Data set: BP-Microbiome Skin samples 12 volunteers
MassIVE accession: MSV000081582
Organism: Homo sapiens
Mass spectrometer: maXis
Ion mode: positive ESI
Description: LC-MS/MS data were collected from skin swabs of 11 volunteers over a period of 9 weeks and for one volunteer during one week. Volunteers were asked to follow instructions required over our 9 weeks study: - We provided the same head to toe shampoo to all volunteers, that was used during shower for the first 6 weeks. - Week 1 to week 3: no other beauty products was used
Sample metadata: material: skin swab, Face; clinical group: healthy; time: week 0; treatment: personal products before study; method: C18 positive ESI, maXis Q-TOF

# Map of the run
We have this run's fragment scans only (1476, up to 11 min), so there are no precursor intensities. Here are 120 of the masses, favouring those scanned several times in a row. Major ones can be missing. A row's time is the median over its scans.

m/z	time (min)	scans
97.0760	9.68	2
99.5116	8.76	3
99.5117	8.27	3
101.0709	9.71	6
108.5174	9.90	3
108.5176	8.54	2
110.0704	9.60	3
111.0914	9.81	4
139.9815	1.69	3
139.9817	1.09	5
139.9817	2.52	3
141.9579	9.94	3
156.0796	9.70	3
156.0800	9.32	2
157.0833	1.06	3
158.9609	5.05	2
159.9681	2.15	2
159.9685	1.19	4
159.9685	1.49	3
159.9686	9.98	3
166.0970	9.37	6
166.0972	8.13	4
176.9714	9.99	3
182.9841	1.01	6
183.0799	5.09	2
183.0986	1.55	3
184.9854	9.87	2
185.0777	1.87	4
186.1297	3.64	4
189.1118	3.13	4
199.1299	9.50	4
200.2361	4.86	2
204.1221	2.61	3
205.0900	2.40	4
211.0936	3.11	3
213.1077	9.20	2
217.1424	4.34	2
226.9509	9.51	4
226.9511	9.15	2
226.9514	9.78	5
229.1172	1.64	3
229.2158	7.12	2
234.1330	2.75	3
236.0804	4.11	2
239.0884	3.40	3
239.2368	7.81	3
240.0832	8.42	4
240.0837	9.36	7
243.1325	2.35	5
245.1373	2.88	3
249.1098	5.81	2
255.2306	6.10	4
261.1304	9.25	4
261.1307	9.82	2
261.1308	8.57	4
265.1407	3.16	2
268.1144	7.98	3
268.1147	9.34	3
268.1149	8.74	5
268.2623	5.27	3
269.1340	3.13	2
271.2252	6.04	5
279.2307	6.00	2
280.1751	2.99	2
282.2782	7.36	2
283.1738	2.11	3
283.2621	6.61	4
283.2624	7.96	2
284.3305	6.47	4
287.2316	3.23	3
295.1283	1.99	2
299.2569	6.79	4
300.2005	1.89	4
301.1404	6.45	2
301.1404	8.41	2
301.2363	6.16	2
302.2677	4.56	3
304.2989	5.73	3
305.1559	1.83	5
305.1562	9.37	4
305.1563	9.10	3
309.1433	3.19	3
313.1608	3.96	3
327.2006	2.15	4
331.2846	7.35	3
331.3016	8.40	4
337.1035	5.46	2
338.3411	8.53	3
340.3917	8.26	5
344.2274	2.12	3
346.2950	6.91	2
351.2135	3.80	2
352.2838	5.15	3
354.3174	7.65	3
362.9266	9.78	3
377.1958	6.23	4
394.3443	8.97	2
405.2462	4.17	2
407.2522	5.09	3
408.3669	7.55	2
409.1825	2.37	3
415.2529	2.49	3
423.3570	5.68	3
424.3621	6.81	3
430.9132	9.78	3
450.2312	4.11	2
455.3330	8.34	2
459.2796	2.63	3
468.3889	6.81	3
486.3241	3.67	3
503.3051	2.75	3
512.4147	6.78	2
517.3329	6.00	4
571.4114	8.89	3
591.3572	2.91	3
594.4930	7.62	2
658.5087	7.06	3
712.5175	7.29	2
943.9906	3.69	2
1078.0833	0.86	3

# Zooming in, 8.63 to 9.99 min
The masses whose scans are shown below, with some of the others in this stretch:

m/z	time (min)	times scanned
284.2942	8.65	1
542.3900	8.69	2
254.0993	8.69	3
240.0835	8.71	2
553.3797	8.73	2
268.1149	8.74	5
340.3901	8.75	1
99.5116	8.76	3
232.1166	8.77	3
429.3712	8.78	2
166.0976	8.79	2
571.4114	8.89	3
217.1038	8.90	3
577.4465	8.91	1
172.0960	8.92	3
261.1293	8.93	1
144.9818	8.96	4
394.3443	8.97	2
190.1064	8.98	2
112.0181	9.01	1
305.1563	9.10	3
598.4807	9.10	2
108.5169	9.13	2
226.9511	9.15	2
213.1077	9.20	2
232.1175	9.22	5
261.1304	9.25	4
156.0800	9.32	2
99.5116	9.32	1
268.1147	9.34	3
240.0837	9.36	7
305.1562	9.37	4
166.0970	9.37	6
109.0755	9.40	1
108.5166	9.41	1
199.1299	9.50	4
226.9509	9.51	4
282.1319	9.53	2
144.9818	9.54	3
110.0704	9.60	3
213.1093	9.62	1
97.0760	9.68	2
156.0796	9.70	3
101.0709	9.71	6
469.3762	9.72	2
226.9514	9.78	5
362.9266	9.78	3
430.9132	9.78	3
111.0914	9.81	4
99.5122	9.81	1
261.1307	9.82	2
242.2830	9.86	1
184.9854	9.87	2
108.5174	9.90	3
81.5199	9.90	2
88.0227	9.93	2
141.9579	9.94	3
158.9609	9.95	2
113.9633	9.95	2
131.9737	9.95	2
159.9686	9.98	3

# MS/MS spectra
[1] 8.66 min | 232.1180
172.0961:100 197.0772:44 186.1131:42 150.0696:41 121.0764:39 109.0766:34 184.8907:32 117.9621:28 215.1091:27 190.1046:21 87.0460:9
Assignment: Ion formula probably C10H18NO5+.

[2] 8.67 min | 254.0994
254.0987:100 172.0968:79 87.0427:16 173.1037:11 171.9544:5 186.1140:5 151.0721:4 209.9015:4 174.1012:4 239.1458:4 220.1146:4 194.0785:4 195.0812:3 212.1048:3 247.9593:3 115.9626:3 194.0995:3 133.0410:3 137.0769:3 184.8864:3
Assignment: Ion C10H17NNaO5+, likely [M+Na]+ of C10H17NO5; structure open. Another ion of the same compound would help confirm this.
Annotated peaks: 254.0987 C10H17NNaO5+ precursor; 194.0785 C8H13NNaO3+ (loss of C2H4O2); 172.0968 C8H14NO3+ (loss of C2H3NaO2); 151.0721 C7H12NaO2+ (loss of C3H5NO3); 87.0427 C4H7O2+ (loss of C6H10NNaO3)

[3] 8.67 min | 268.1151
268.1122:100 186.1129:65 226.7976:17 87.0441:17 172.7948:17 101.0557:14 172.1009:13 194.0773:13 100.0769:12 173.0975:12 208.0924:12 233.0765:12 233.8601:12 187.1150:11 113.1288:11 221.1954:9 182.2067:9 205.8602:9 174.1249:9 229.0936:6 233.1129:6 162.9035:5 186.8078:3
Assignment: Precursor loses H2O + NH3 to 233.0765, C2H4O2 to 208.0924. Small ions: 100.0769 C5H10NO+, 87.0441 C4H7O2+. No formula scored well. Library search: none.

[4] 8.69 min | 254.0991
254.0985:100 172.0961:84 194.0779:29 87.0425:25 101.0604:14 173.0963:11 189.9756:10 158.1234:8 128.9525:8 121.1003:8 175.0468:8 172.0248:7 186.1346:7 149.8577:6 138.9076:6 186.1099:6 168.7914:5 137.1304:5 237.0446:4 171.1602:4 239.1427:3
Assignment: Tentatively 2-[acetyl(2-acetyloxyethyl)amino]ethyl acetate, CC(=O)OCCN(CCOC(C)=O)C(C)=O (C10H17NO5, [M+Na]+).
Ranked candidates for C10H17NO5 [M+Na]+: 0.59 2-[acetyl(2-acetyloxyethyl)amino]ethyl acetate, CC(=O)OCCN(CCOC(C)=O)C(C)=O; 0.41 something else
Annotated peaks: 254.0985 C10H17NNaO5+ precursor; 194.0779 C8H13NNaO3+ (loss of C2H4O2); 172.0961 C8H14NO3+ (loss of C2H3NaO2); 121.1003 C9H13+ (loss of CH4NNaO5); 101.0604 C5H9O2+ (loss of C5H8NNaO3); 87.0425 C4H7O2+ (loss of C6H10NNaO3)

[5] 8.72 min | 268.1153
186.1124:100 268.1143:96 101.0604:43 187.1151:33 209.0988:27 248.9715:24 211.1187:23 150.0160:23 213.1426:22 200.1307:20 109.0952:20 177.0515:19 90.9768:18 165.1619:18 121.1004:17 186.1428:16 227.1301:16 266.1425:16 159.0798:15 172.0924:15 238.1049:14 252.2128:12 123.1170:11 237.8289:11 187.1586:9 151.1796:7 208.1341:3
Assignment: Composition C11H19NNaO5+; not identified further. This scan alone may not settle the call.

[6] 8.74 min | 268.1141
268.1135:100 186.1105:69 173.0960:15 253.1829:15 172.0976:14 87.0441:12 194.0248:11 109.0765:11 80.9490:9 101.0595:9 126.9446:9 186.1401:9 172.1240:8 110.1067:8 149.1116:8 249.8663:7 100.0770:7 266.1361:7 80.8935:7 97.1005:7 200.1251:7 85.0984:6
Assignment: Ion C11H19NNaO5+, likely [M+Na]+ of C11H19NO5; structure open. Likely class: Carboxylic acids and derivatives. This scan alone may not settle the call.
Ranked candidates for C11H19NO5 [M+Na]+: 0.09 CCC(=O)OCCN(CCOC(C)=O)C(C)=O (in silico); 0.08 2-[formyl(2-propanoyloxyethyl)amino]ethyl propanoate, CCC(=O)OCCN(C=O)CCOC(=O)CC; 0.83 something else
Annotated peaks: 268.1135 C11H19NNaO5+ precursor; 186.1105 C7H17NNaO3+ (loss of C4H2O2); 172.0976 C8H14NO3+ (loss of C3H5NaO2); 101.0595 C5H9O2+ (loss of C6H10NNaO3); 100.0770 C5H10NO+ (loss of C6H9NaO4); 97.1005 C7H13+ (loss of C4H6NNaO5); 87.0441 C4H7O2+ (loss of C7H12NNaO3)

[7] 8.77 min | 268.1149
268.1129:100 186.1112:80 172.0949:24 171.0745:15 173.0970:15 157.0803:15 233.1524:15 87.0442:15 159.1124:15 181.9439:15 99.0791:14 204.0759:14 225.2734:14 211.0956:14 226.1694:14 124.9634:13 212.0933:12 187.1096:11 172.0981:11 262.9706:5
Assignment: Ion C11H19NNaO5+, likely [M+Na]+ of C11H19NO5; structure open. Likely class: Carboxylic acids and derivatives. This scan alone may not settle the call.
Ranked candidates for C11H19NO5 [M+Na]+: 0.10 CCC(=O)OCCN(CCOC(C)=O)C(C)=O (in silico); 0.08 2-[formyl(2-propanoyloxyethyl)amino]ethyl propanoate, CCC(=O)OCCN(C=O)CCOC(=O)CC; 0.82 something else
Annotated peaks: 268.1129 C11H19NNaO5+ precursor; 212.0933 C10H14NO4+; 172.0981 C8H14NO3+ (loss of C3H5NaO2); 172.0949 C6H15NNaO3+ (loss of C5H4O2); 99.0791 C6H11O+ (loss of C5H8NNaO4); 87.0442 C4H7O2+ (loss of C7H12NNaO3)

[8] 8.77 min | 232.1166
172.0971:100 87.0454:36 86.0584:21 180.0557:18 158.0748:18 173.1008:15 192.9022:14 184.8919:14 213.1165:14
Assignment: Ion formula probably C10H18NO5+. This scan alone may not settle the call.
Annotated peaks: 172.0971 C8H14NO3+ (loss of C2H4O2); 87.0454 C4H7O2+ (loss of C6H11NO3)

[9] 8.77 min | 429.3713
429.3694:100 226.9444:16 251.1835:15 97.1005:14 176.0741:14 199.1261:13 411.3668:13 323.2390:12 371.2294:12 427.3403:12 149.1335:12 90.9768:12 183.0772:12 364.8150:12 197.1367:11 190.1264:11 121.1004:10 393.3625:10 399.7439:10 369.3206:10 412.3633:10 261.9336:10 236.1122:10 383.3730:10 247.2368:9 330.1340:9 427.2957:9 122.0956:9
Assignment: Ion formula probably C29H49O2+. This scan alone may not settle the call. Much of the strong signal is not assigned to this ion.

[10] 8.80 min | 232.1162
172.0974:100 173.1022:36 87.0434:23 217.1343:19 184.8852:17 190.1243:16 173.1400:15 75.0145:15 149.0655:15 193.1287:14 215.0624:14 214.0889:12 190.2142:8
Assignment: Ion formula probably C10H18NO5+. This scan alone may not settle the call.

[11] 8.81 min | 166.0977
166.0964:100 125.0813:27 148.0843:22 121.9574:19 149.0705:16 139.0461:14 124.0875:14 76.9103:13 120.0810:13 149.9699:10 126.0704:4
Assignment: Composition C8H12N3O+; not identified further. This scan alone may not settle the call.

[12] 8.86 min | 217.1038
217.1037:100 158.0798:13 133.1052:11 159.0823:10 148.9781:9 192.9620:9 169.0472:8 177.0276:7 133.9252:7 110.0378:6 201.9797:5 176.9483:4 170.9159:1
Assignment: Likely inorganic or metal-containing ion. This scan alone may not settle the call.

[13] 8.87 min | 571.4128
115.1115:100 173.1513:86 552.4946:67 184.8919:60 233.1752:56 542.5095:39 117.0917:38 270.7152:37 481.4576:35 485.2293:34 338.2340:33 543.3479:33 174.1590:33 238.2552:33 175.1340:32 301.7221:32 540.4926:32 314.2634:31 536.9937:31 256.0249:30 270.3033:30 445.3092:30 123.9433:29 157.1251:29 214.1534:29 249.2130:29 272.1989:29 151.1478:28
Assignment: Small ions: 174.1590 C8H20N3O+, 151.1478 C11H19+. No formula scored well. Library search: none.

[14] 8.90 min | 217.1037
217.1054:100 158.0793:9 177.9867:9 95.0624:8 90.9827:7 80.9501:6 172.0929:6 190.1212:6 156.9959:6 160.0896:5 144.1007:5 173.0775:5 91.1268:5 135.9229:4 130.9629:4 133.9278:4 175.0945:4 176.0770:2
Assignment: Likely inorganic or metal-containing ion. This scan alone may not settle the call.

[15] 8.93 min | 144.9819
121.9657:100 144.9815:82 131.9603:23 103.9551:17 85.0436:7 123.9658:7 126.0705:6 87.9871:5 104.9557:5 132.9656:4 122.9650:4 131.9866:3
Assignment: Likely inorganic or metal-containing ion.

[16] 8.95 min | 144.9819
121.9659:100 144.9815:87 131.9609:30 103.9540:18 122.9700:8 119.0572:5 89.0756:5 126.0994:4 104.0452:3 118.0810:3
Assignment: Likely inorganic or metal-containing ion.

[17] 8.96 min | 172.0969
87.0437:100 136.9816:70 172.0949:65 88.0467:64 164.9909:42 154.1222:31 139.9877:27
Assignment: Ion formula probably C8H14NO3+.

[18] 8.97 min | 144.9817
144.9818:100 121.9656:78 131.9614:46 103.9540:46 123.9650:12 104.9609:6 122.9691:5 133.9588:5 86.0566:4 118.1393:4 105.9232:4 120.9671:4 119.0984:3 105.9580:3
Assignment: Likely inorganic or metal-containing ion.

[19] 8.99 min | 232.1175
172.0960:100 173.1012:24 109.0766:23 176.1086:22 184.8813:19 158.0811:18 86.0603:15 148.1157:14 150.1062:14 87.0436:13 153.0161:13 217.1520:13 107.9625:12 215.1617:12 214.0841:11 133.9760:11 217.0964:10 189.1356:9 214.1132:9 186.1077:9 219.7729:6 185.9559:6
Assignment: Ion formula probably C10H18NO5+.

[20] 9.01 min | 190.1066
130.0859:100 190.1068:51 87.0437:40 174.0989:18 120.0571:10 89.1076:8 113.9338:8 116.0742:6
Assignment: Ion formula probably C8H16NO4+. This scan alone may not settle the call.
Annotated peaks: 190.1068 C8H16NO4+ precursor; 130.0859 C6H12NO2+ (loss of C2H4O2); 87.0437 C4H7O2+ (loss of C4H9NO2)

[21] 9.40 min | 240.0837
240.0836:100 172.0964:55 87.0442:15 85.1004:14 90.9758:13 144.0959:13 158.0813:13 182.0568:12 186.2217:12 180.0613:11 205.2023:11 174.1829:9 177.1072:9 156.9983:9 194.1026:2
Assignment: Precursor loses C2H4O2 to 180.0613. Small ions: 87.0442 C4H7O2+, 85.1004 C6H13+. No formula scored well. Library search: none.

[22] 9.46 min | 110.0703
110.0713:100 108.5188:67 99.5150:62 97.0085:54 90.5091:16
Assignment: Ion formula probably C5H8N3+. This scan alone may not settle the call.

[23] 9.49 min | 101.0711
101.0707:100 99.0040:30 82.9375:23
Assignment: Ion formula probably C4H9N2O+.

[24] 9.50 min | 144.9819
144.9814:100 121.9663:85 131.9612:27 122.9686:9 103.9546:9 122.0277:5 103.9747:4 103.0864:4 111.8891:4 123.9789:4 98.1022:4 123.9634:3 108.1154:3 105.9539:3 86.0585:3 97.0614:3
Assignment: Likely inorganic or metal-containing ion.

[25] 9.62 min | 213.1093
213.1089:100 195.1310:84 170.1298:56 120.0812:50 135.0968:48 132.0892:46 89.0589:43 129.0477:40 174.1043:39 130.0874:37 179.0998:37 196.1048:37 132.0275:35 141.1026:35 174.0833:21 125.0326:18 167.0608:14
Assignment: Small ions: 89.0589 C4H9O2+. Commonly read as 89.0589 (polyethylene glycol unit), though other structures fit. No formula scored well. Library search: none.

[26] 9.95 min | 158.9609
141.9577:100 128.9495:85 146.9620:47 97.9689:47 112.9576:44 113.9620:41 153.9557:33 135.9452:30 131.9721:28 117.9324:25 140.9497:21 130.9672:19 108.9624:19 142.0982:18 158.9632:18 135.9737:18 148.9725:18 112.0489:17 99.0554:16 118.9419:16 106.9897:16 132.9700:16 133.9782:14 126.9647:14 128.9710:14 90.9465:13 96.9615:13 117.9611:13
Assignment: Ion formula probably CH5O5P2+. Another ion of the same compound would help confirm this.

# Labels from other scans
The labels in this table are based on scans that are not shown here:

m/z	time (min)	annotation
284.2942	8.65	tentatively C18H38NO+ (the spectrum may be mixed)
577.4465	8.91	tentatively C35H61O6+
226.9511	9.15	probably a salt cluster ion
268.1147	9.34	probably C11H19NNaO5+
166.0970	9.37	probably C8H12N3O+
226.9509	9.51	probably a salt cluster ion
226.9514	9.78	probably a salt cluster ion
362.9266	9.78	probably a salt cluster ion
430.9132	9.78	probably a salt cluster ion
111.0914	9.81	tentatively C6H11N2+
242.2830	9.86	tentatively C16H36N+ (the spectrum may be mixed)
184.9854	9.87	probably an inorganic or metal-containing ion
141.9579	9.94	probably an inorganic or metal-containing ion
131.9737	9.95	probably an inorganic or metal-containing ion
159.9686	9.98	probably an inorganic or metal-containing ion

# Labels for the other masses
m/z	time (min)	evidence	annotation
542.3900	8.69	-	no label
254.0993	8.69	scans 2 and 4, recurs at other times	tentatively 2-[acetyl(2-acetyloxyethyl)amino]ethyl acetate, C10H17NO5 [M+Na]+, usually a lab contaminant (perhaps background, or a peak's tail)
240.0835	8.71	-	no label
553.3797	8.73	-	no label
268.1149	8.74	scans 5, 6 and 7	probably C11H19NO5 [M+Na]+
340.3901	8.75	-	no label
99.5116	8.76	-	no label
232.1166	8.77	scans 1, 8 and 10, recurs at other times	tentatively C10H18NO5+ (perhaps background, or a peak's tail)
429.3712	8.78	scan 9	tentatively C29H49O2+ (the spectrum may be mixed)
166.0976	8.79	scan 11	probably C8H12N3O+
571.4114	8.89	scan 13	no label
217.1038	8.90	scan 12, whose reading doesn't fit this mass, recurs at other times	no label (perhaps background, or a peak's tail)
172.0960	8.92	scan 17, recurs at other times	tentatively C8H14NO3+ (perhaps background, or a peak's tail)
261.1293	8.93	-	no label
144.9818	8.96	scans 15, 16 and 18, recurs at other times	probably an inorganic or metal-containing ion (perhaps background, or a peak's tail)
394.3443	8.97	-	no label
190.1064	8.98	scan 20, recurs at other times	tentatively C8H16NO4+ (perhaps background, or a peak's tail)
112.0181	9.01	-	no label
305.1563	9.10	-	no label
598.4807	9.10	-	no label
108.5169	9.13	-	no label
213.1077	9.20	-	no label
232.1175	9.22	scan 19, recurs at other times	tentatively C10H18NO5+ (perhaps background, or a peak's tail)
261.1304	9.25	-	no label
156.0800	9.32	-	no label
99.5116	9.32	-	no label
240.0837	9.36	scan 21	no label
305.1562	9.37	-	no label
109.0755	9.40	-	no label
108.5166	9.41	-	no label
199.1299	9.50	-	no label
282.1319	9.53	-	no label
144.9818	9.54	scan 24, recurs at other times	probably an inorganic or metal-containing ion (perhaps background, or a peak's tail)
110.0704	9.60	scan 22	tentatively C5H8N3+
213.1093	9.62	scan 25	no label
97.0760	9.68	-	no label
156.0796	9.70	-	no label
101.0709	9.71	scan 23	tentatively C4H9N2O+
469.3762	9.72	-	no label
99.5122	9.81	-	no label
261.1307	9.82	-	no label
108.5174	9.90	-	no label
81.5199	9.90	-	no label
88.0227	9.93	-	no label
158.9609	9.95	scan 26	tentatively CH5O5P2+
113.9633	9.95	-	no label